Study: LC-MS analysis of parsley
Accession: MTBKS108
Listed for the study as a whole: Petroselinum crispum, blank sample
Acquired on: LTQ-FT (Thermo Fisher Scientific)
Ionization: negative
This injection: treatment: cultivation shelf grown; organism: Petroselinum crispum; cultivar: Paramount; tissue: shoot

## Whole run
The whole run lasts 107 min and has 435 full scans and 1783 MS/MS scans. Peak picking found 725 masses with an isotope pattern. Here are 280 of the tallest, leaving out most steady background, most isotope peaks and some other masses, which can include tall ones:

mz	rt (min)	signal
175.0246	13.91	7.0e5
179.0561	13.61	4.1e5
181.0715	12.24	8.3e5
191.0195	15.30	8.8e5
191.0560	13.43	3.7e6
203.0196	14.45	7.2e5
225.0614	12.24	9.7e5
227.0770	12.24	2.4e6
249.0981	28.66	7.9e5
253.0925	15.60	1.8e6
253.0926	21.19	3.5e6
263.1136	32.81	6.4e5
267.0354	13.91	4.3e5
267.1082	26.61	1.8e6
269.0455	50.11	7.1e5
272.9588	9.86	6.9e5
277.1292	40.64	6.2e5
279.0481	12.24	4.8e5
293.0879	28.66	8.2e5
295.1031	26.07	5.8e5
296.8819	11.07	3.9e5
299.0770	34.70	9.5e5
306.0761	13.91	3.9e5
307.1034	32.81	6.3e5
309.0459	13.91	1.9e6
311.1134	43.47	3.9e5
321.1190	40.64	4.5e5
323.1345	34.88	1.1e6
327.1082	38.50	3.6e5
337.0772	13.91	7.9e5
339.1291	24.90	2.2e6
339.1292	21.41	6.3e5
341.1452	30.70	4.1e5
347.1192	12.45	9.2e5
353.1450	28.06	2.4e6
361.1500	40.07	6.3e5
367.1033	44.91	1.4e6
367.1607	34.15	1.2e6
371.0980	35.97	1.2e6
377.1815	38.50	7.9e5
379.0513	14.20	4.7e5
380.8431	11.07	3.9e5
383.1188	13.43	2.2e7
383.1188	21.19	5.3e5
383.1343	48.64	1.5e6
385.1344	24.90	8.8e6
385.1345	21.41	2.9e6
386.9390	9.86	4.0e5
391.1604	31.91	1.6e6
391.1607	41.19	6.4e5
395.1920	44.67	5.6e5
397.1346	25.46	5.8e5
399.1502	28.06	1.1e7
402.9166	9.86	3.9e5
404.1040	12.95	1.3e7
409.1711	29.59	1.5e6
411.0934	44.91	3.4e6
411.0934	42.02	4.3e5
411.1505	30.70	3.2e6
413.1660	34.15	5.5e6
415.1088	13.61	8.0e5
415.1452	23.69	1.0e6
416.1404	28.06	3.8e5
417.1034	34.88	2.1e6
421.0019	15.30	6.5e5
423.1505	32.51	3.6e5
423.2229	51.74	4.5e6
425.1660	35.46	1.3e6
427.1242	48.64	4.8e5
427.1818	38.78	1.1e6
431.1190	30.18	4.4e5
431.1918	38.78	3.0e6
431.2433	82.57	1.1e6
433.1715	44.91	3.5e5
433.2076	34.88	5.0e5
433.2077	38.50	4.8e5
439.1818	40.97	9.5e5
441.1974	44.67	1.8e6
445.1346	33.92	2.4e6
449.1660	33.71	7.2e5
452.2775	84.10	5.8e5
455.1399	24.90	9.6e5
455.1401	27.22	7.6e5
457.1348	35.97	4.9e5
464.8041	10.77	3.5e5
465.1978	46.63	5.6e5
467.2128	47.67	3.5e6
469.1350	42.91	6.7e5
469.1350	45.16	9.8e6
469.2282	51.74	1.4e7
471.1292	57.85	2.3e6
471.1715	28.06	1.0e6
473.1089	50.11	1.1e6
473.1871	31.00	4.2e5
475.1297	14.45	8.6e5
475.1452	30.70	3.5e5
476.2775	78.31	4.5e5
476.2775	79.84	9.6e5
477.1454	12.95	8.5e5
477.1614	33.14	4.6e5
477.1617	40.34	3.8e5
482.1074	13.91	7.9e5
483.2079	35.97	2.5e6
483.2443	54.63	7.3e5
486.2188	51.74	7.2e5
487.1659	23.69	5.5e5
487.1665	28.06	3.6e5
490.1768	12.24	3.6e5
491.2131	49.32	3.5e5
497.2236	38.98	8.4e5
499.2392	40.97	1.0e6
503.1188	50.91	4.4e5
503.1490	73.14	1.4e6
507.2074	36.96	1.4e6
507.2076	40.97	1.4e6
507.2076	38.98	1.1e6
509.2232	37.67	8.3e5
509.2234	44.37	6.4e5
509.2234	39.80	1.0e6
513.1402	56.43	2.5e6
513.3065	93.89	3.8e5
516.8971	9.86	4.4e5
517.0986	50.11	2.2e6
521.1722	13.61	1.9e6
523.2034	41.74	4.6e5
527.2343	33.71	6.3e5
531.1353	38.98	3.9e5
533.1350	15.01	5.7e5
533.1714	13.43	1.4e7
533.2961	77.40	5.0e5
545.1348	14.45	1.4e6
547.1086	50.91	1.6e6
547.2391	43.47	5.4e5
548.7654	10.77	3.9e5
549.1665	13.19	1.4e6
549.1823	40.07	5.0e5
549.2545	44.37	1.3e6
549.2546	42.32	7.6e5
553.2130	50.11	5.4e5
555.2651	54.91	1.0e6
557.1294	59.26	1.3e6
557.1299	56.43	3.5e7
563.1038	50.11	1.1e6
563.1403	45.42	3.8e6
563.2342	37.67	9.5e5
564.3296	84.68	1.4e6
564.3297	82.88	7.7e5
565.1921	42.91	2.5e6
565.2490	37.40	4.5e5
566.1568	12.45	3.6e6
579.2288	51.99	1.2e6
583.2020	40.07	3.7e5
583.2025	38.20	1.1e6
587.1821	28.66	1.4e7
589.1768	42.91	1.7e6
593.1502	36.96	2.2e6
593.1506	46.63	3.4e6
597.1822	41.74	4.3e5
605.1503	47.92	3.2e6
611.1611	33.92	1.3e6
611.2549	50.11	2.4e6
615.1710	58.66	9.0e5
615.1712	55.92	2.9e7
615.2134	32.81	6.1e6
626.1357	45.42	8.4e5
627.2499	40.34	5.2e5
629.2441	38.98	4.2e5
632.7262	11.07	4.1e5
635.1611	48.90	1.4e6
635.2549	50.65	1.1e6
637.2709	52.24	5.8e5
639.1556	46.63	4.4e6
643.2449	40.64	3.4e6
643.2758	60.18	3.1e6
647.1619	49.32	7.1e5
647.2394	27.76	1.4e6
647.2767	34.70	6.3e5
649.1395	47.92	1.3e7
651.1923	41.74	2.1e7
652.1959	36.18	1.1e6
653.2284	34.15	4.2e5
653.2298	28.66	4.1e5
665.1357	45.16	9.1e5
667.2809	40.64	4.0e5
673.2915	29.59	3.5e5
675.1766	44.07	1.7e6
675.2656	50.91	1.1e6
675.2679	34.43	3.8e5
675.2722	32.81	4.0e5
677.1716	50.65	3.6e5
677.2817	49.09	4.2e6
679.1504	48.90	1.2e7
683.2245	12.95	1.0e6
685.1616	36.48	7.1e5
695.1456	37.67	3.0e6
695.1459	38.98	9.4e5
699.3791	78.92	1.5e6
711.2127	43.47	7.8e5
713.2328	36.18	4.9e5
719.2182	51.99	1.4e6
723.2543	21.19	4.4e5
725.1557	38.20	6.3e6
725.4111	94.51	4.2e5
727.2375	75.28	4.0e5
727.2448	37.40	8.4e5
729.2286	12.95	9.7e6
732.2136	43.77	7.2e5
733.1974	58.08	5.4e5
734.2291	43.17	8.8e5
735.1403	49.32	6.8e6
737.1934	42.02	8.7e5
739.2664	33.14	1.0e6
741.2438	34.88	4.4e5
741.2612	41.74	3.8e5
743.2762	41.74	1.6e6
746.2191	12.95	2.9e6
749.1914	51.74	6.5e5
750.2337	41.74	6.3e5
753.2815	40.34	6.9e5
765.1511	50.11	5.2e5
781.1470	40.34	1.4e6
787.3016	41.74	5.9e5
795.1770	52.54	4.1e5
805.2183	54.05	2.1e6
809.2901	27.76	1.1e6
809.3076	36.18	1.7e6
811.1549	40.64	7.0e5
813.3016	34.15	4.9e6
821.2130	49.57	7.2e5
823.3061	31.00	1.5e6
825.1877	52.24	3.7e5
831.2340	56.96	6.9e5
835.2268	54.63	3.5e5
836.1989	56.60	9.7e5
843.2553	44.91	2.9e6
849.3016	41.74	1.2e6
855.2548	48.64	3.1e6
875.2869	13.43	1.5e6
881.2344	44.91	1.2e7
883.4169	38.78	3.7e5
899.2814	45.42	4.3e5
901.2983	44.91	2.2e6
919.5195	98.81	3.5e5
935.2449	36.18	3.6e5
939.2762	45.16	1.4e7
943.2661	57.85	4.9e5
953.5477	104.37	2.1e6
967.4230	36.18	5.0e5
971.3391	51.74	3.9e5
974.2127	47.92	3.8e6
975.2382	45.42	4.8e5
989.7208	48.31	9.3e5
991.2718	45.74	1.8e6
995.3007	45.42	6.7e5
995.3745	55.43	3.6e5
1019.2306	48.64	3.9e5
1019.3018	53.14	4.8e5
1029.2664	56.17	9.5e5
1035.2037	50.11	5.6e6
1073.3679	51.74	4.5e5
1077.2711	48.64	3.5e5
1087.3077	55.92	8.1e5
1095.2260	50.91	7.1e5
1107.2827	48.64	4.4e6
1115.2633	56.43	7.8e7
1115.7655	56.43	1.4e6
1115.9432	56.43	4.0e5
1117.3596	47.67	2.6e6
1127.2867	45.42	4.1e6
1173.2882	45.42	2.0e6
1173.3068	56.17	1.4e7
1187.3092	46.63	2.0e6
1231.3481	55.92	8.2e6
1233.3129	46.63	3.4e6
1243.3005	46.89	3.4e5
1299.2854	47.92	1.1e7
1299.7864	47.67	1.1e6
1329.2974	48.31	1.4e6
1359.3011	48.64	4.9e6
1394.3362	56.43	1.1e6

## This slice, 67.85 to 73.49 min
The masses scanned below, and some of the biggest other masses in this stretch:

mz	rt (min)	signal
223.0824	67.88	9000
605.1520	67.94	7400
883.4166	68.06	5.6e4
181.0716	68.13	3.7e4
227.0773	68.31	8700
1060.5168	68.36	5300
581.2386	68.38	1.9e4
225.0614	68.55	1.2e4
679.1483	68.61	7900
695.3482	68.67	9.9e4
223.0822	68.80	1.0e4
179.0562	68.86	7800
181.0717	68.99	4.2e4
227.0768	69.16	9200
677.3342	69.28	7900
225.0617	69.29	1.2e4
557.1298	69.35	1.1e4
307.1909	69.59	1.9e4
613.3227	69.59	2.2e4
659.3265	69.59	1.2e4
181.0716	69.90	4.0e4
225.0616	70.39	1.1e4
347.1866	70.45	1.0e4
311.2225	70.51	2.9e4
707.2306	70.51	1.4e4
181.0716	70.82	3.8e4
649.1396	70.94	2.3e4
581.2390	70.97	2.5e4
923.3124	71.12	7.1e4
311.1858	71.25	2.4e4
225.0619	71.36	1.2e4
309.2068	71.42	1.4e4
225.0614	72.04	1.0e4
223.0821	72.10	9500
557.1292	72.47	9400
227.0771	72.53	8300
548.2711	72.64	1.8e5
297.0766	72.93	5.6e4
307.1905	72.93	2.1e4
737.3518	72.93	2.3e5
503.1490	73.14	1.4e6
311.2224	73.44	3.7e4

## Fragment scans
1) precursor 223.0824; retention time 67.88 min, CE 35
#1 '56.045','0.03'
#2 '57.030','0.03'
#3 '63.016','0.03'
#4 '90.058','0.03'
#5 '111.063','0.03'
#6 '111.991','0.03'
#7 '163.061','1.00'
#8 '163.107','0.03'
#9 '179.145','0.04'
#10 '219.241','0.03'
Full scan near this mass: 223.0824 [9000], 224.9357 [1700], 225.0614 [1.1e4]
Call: Tentative composition C8H15O7-.
Peaks: m/z 163.061 C6H11O5-

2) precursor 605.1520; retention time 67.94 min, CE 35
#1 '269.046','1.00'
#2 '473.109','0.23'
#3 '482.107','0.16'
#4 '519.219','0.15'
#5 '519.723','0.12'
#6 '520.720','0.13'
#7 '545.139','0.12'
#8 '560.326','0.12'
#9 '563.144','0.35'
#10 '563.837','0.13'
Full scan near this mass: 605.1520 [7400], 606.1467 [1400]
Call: Likely formula C28H30O15 ([M-H]-, ion C28H29O15-).
Peaks: m/z 269.046 C15H9O5-; m/z 473.109 C23H21O11-; m/z 482.107 C21H22O13-•

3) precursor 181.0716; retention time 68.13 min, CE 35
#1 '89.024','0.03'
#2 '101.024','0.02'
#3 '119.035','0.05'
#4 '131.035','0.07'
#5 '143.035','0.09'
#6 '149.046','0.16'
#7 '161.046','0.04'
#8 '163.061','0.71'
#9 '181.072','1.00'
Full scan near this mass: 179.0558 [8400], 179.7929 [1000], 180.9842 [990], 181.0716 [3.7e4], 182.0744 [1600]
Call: Likely Mannitol, OCC(O)C(O)C(O)C(O)CO or a close isomer (C6H14O6, [M-H]-). Likely class: Organooxygen compounds.
Peaks: m/z 89.024 C3H5O3-; m/z 119.035 C4H7O4-; m/z 131.035 C5H7O4-; m/z 149.046 C5H9O5-; m/z 163.061 C6H11O5-; m/z 181.072 C6H13O6- precursor

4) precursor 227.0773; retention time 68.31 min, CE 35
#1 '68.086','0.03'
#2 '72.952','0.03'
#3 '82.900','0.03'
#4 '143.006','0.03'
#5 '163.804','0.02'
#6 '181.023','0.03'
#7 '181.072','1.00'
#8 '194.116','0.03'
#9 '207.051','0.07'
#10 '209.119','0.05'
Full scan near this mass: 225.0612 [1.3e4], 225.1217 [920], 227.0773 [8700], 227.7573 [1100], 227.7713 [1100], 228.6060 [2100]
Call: Ion formula C7H15O8-; adduct and structure open.
Peaks: m/z 181.072 C6H13O6-

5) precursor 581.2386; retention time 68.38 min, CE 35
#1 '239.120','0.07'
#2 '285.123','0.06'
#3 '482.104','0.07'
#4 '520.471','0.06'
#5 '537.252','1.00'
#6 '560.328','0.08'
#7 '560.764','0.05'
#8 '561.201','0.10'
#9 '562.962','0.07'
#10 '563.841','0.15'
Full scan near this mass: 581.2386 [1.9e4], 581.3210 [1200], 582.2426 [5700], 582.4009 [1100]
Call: Ranked ion formulas (unconfirmed): C31H35F2N4O3S-, score 0.09. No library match.

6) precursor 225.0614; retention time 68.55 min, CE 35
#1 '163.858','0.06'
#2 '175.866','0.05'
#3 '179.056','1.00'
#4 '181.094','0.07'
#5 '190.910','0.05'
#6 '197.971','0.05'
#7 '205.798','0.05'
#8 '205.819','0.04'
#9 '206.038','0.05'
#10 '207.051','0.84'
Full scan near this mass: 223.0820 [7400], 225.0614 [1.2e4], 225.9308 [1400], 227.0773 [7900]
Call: Ion formula C7H13O8-; adduct and structure open.
Peaks: m/z 179.056 C6H11O6-; m/z 207.051 C7H11O7-

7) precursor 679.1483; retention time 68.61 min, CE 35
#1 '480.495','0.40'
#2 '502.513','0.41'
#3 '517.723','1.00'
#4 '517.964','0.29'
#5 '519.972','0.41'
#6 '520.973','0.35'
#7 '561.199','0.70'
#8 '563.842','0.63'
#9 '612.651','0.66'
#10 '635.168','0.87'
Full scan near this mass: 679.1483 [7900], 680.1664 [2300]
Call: Reads as inorganic or metal-containing ion.

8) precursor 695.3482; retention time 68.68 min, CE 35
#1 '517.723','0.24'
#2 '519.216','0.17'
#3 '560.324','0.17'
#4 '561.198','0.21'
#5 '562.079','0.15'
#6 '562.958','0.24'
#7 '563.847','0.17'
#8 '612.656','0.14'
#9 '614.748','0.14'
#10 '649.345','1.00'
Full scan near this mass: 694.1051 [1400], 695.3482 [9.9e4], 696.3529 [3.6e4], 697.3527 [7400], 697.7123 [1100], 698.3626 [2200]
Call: Tentative composition C32H55O16-. Some main peaks are unassigned, so the spectrum may be mixed.

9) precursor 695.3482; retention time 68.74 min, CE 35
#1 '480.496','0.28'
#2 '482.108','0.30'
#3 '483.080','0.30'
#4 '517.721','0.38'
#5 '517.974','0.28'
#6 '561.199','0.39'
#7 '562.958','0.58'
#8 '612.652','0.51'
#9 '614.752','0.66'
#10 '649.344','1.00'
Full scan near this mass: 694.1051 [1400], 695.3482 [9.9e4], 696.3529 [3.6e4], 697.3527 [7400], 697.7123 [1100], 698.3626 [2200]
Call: Tentative composition C32H55O16-. Some main peaks are unassigned, so the spectrum may be mixed.

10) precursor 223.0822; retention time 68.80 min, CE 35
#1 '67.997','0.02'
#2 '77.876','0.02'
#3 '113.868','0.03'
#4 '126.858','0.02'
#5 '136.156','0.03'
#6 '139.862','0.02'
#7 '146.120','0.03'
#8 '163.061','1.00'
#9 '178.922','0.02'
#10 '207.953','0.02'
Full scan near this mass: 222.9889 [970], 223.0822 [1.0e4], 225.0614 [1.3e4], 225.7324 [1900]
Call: Ion formula C8H15O7-; adduct and structure open.
Peaks: m/z 163.061 C6H11O5-

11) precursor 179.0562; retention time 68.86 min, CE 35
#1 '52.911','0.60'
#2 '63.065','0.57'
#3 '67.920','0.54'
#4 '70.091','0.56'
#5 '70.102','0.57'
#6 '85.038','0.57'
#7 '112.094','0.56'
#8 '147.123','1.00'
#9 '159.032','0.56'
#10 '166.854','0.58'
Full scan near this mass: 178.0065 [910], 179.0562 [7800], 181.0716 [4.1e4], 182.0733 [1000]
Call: Tentative composition C6H11O6-. A better scan would help confirm this. Some main peaks are unassigned, so the spectrum may be mixed.

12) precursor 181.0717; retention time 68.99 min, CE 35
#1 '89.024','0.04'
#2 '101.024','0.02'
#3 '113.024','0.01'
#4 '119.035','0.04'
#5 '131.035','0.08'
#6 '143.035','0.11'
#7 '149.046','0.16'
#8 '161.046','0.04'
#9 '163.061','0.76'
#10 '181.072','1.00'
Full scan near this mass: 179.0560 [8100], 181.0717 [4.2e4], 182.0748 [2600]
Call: Likely Mannitol, OCC(O)C(O)C(O)C(O)CO or a close isomer (C6H14O6, [M-H]-). Likely class: Organooxygen compounds.
Peaks: m/z 89.024 C3H5O3-; m/z 119.035 C4H7O4-; m/z 131.035 C5H7O4-; m/z 149.046 C5H9O5-; m/z 163.061 C6H11O5-; m/z 181.072 C6H13O6- precursor

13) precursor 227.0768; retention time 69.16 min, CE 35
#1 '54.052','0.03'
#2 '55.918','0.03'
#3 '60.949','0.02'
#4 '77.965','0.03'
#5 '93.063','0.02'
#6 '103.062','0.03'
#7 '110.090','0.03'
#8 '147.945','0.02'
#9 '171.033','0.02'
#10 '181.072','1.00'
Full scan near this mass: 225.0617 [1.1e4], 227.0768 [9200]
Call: Tentative composition C7H15O8-.
Peaks: m/z 181.072 C6H13O6-

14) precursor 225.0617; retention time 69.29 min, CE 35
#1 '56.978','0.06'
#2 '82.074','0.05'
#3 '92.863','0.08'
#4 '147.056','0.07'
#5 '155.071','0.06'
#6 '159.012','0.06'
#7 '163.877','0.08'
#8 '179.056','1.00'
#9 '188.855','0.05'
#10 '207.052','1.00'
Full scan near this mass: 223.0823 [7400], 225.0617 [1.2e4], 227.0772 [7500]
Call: Ion formula C7H13O8-; adduct and structure open.
Peaks: m/z 179.056 C6H11O6-; m/z 207.052 C7H11O7-

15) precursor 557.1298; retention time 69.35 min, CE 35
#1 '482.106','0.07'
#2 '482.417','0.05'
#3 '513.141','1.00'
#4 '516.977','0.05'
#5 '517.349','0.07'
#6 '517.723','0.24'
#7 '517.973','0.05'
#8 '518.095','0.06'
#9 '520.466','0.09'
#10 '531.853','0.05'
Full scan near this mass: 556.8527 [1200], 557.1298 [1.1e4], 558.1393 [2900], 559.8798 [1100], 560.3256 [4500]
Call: Precursor loses CO2 to 513.141. Ranked ion formulas (unconfirmed): C27H25O13-, score 0.10. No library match.

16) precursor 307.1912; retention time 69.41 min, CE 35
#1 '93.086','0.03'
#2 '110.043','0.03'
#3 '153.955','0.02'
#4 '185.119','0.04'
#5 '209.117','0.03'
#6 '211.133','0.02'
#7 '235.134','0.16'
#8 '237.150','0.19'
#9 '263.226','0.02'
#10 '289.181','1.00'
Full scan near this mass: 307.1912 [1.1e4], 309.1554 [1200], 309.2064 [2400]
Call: Likely formula C18H28O4 ([M-H]-, ion C18H27O4-).
Ranked candidates for C18H28O4 [M-H]-: CCCC(O)C=CC1C=CC(=O)C1CCCCCCC(=O)O (in silico) (0.06); 16-B1-PhytoP (LMFA02030004), CCC(O)C=CC1=C(CCCCCCCC(=O)O)C(=O)CC1 (0.06); 16-J1-PhytoP, CCC(O)C=CC1C(=O)C=CC1CCCCCCCC(=O)O (0.03); other (0.85)
Peaks: m/z 235.134 C14H19O3-; m/z 237.150 C14H21O3-; m/z 289.181 C18H25O3-

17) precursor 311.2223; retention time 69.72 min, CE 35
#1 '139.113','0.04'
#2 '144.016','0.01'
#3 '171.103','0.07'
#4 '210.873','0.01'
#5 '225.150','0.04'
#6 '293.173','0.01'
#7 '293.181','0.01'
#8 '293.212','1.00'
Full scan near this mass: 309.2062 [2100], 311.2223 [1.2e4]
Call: Likely formula C18H32O4 ([M-H]-, ion C18H31O4-).
Peaks: m/z 139.113 C9H15O-; m/z 171.103 C9H15O3-; m/z 225.150 C13H21O3-; m/z 293.212 C18H29O3-

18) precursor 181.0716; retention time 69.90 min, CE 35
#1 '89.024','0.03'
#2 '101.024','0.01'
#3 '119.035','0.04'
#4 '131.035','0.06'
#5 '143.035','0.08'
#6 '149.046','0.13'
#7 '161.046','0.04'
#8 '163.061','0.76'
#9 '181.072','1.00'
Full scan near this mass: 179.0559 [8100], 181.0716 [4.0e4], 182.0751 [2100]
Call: Likely Mannitol, OCC(O)C(O)C(O)C(O)CO or a close isomer (C6H14O6, [M-H]-).
Peaks: m/z 89.024 C3H5O3-; m/z 119.035 C4H7O4-; m/z 131.035 C5H7O4-; m/z 149.046 C5H9O5-; m/z 163.061 C6H11O5-; m/z 181.072 C6H13O6- precursor

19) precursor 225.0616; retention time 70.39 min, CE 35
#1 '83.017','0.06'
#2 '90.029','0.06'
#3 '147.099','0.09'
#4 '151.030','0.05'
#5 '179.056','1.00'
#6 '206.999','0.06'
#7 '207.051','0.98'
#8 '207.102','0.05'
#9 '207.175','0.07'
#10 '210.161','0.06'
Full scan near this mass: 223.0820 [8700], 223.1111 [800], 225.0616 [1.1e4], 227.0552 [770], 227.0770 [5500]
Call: Ion formula C7H13O8-; adduct and structure open.
Peaks: m/z 179.056 C6H11O6-; m/z 207.051 C7H11O7-

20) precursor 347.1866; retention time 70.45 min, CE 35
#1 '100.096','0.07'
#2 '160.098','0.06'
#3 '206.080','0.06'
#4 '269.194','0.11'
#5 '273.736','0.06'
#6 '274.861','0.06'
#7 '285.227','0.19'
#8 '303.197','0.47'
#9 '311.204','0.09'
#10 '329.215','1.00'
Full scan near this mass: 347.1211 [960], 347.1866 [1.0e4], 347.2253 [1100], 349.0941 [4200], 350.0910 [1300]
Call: Tentative composition C20H27O5-. Some main peaks are unassigned, so the spectrum may be mixed.

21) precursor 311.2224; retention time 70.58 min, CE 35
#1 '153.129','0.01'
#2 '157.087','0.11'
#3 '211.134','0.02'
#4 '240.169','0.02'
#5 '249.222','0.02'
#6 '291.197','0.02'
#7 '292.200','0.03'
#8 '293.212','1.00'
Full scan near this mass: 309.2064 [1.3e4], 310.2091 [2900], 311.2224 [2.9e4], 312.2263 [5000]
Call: A weak lead: FA 18:2;O2, C18H32O4, [M-H]-.
Peaks: m/z 157.087 C8H13O3-; m/z 293.212 C18H29O3-

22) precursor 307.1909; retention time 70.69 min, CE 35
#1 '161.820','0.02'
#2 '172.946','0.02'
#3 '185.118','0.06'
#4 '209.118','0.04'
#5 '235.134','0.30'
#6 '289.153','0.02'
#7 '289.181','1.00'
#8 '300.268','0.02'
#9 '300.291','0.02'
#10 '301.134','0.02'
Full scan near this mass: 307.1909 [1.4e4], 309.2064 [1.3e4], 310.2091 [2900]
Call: Tentative composition C18H27O4-. A better scan would help confirm this.
Peaks: m/z 185.118 C10H17O3-; m/z 235.134 C14H19O3-; m/z 289.181 C18H25O3-

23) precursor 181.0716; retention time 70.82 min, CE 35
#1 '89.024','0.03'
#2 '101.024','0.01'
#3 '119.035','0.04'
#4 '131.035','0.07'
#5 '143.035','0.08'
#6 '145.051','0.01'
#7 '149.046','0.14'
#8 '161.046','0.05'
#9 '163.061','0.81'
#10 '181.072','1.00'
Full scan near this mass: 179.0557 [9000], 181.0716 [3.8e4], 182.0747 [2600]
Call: Likely Mannitol, OCC(O)C(O)C(O)C(O)CO or a close isomer (C6H14O6, [M-H]-). Likely class: Organooxygen compounds.
Peaks: m/z 119.035 C4H7O4-; m/z 131.035 C5H7O4-; m/z 149.046 C5H9O5-; m/z 163.061 C6H11O5-; m/z 181.072 C6H13O6- precursor

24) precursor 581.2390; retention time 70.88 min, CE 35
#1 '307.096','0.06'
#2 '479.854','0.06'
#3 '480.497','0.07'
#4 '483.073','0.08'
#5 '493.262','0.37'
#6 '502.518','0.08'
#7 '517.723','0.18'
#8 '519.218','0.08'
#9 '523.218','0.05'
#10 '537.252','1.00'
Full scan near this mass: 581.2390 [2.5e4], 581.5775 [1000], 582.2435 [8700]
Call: Tentative composition C32H37O10-.
Peaks: m/z 537.252 C31H37O8-

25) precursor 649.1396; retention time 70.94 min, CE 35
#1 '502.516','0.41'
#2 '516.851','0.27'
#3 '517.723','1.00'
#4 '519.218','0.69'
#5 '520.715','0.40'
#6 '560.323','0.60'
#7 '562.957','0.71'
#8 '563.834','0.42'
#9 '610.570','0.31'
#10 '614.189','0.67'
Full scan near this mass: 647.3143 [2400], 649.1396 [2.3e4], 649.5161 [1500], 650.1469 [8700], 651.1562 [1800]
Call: Reads as inorganic or metal-containing ion.

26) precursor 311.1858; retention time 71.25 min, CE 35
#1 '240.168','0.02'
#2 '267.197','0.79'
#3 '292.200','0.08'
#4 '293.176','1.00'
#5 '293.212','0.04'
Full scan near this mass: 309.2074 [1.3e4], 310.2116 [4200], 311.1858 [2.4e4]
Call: Likely formula C17H28O5 ([M-H]-, ion C17H27O5-).
Peaks: m/z 267.197 C16H27O3-; m/z 293.176 C17H25O4-

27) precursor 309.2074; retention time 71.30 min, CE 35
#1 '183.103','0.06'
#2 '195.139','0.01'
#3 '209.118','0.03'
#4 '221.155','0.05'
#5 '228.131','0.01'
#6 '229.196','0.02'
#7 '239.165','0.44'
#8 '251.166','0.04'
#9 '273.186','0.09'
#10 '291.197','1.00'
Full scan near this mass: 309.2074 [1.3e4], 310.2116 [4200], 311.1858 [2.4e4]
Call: Likely formula C18H30O4 ([M-H]-, ion C18H29O4-).
Ranked candidates for C18H30O4 [M-H]-: CCC1OC2C(O)CC1C2C=CCCCCCCCC(=O)O (0.28); other (0.72)
Peaks: m/z 183.103 C10H15O3-; m/z 221.155 C14H21O2-; m/z 239.165 C14H23O3-; m/z 273.186 C18H25O2-; m/z 291.197 C18H27O3-

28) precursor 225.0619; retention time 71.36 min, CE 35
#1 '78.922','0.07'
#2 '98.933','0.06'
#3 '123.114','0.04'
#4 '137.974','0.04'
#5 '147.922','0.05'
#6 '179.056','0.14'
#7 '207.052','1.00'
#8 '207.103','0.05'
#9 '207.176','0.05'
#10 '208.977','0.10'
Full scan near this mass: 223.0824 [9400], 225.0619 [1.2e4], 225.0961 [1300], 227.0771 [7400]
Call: Tentative composition C7H13O8-.
Peaks: m/z 179.056 C6H11O6-; m/z 207.052 C7H11O7-

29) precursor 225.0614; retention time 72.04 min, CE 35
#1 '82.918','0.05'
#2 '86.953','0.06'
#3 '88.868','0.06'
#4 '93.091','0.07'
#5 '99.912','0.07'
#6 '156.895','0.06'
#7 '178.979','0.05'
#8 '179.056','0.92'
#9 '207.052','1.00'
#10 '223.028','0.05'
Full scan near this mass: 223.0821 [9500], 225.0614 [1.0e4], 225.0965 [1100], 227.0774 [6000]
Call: Ion formula C7H13O8-; adduct and structure open.
Peaks: m/z 179.056 C6H11O6-; m/z 207.052 C7H11O7-

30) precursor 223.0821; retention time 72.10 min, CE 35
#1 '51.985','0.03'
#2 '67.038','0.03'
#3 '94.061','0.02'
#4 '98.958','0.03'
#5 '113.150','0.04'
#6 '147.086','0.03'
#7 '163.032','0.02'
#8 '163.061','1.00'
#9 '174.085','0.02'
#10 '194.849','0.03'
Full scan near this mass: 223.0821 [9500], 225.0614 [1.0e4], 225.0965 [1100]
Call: Ion formula C8H15O7-; adduct and structure open.
Peaks: m/z 163.061 C6H11O5-

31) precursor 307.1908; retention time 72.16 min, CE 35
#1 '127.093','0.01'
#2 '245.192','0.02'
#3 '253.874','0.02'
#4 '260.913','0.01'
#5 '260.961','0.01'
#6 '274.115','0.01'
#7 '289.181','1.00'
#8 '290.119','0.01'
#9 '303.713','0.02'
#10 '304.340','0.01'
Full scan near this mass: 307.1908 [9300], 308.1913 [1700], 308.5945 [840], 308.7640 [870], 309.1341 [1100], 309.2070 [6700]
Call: Ion formula C18H27O4-; adduct and structure open.
Peaks: m/z 289.181 C18H25O3-

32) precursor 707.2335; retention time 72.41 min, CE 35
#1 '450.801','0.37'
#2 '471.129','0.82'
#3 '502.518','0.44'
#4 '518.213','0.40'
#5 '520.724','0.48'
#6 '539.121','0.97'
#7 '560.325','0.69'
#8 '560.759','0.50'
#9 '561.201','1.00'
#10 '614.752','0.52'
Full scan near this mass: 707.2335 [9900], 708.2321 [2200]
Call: Ranked ion formulas (unconfirmed): C29H43N2O16S-, score 0.13. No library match.

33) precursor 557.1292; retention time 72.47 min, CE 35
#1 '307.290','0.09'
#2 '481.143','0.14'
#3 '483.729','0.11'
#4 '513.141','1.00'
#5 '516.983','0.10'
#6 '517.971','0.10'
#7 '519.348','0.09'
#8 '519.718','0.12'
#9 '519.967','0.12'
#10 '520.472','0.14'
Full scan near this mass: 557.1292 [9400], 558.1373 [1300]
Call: Precursor loses CO2 to 513.141. Ranked ion formulas (unconfirmed): C27H25O13-, score 0.31. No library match.

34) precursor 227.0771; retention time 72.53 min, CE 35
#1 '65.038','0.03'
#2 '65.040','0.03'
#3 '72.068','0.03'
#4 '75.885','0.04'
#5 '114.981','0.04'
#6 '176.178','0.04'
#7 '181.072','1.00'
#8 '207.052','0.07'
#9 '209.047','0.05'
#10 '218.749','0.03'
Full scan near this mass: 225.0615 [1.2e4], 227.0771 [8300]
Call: Ion formula C7H15O8-; adduct and structure open.
Peaks: m/z 181.072 C6H13O6-

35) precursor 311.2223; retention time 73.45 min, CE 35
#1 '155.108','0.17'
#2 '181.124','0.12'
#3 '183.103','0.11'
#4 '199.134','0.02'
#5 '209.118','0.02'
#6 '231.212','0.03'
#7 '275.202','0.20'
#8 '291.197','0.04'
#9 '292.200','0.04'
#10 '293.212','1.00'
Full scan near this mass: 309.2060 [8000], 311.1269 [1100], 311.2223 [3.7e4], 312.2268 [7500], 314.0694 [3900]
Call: Likely formula C18H32O4 ([M-H]-, ion C18H31O4-).
Peaks: m/z 155.108 C9H15O2-; m/z 181.124 C11H17O2-; m/z 183.103 C10H15O3-; m/z 275.202 C18H27O2-; m/z 293.212 C18H29O3-

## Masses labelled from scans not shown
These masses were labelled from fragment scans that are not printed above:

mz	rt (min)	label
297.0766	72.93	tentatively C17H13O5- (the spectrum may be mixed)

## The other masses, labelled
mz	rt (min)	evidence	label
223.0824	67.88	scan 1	tentatively C8H15O7-
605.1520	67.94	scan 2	probably C28H30O15 [M-H]-
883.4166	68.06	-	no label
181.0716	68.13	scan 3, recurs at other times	likely Mannitol or an isomer, C6H14O6 [M-H]- (perhaps background, or a peak's tail)
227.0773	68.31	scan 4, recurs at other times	C7H15O8- (perhaps background, or a peak's tail)
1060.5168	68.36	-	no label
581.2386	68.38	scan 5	no label
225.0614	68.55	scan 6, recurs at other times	C7H13O8- (perhaps background, or a peak's tail)
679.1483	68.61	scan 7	probably an inorganic or metal-containing ion
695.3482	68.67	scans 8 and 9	tentatively C32H55O16- (the spectrum may be mixed)
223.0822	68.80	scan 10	C8H15O7-
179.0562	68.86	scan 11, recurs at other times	tentatively C6H11O6- (the spectrum may be mixed) (perhaps background, or a peak's tail)
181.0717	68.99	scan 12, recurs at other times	likely Mannitol or an isomer, C6H14O6 [M-H]- (perhaps background, or a peak's tail)
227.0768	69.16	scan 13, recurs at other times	tentatively C7H15O8- (perhaps background, or a peak's tail)
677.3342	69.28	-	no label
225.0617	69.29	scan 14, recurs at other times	C7H13O8- (perhaps background, or a peak's tail)
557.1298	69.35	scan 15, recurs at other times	no label (perhaps background, or a peak's tail)
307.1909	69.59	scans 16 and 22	probably C18H28O4 [M-H]-
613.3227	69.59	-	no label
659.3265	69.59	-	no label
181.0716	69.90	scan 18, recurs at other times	likely Mannitol or an isomer, C6H14O6 [M-H]- (perhaps background, or a peak's tail)
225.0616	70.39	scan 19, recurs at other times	C7H13O8- (perhaps background, or a peak's tail)
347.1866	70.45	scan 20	tentatively C20H27O5- (the spectrum may be mixed)
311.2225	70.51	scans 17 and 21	tentatively FA 18:2;O2, C18H32O4 [M-H]-
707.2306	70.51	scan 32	no label
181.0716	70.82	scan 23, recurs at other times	likely Mannitol or an isomer, C6H14O6 [M-H]- (perhaps background, or a peak's tail)
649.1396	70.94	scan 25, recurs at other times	probably an inorganic or metal-containing ion (perhaps background, or a peak's tail)
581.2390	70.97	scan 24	tentatively C32H37O10-
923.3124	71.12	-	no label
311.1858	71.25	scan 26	probably C17H28O5 [M-H]-
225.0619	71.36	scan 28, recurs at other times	tentatively C7H13O8- (perhaps background, or a peak's tail)
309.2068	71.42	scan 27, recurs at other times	probably C18H30O4 [M-H]- (perhaps background, or a peak's tail)
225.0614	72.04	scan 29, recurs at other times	C7H13O8- (perhaps background, or a peak's tail)
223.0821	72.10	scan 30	C8H15O7-
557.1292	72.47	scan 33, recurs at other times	no label (perhaps background, or a peak's tail)
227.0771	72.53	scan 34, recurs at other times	C7H15O8- (perhaps background, or a peak's tail)
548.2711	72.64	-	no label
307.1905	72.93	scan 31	C18H27O4-
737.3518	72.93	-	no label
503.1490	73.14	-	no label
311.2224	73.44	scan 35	probably C18H32O4 [M-H]-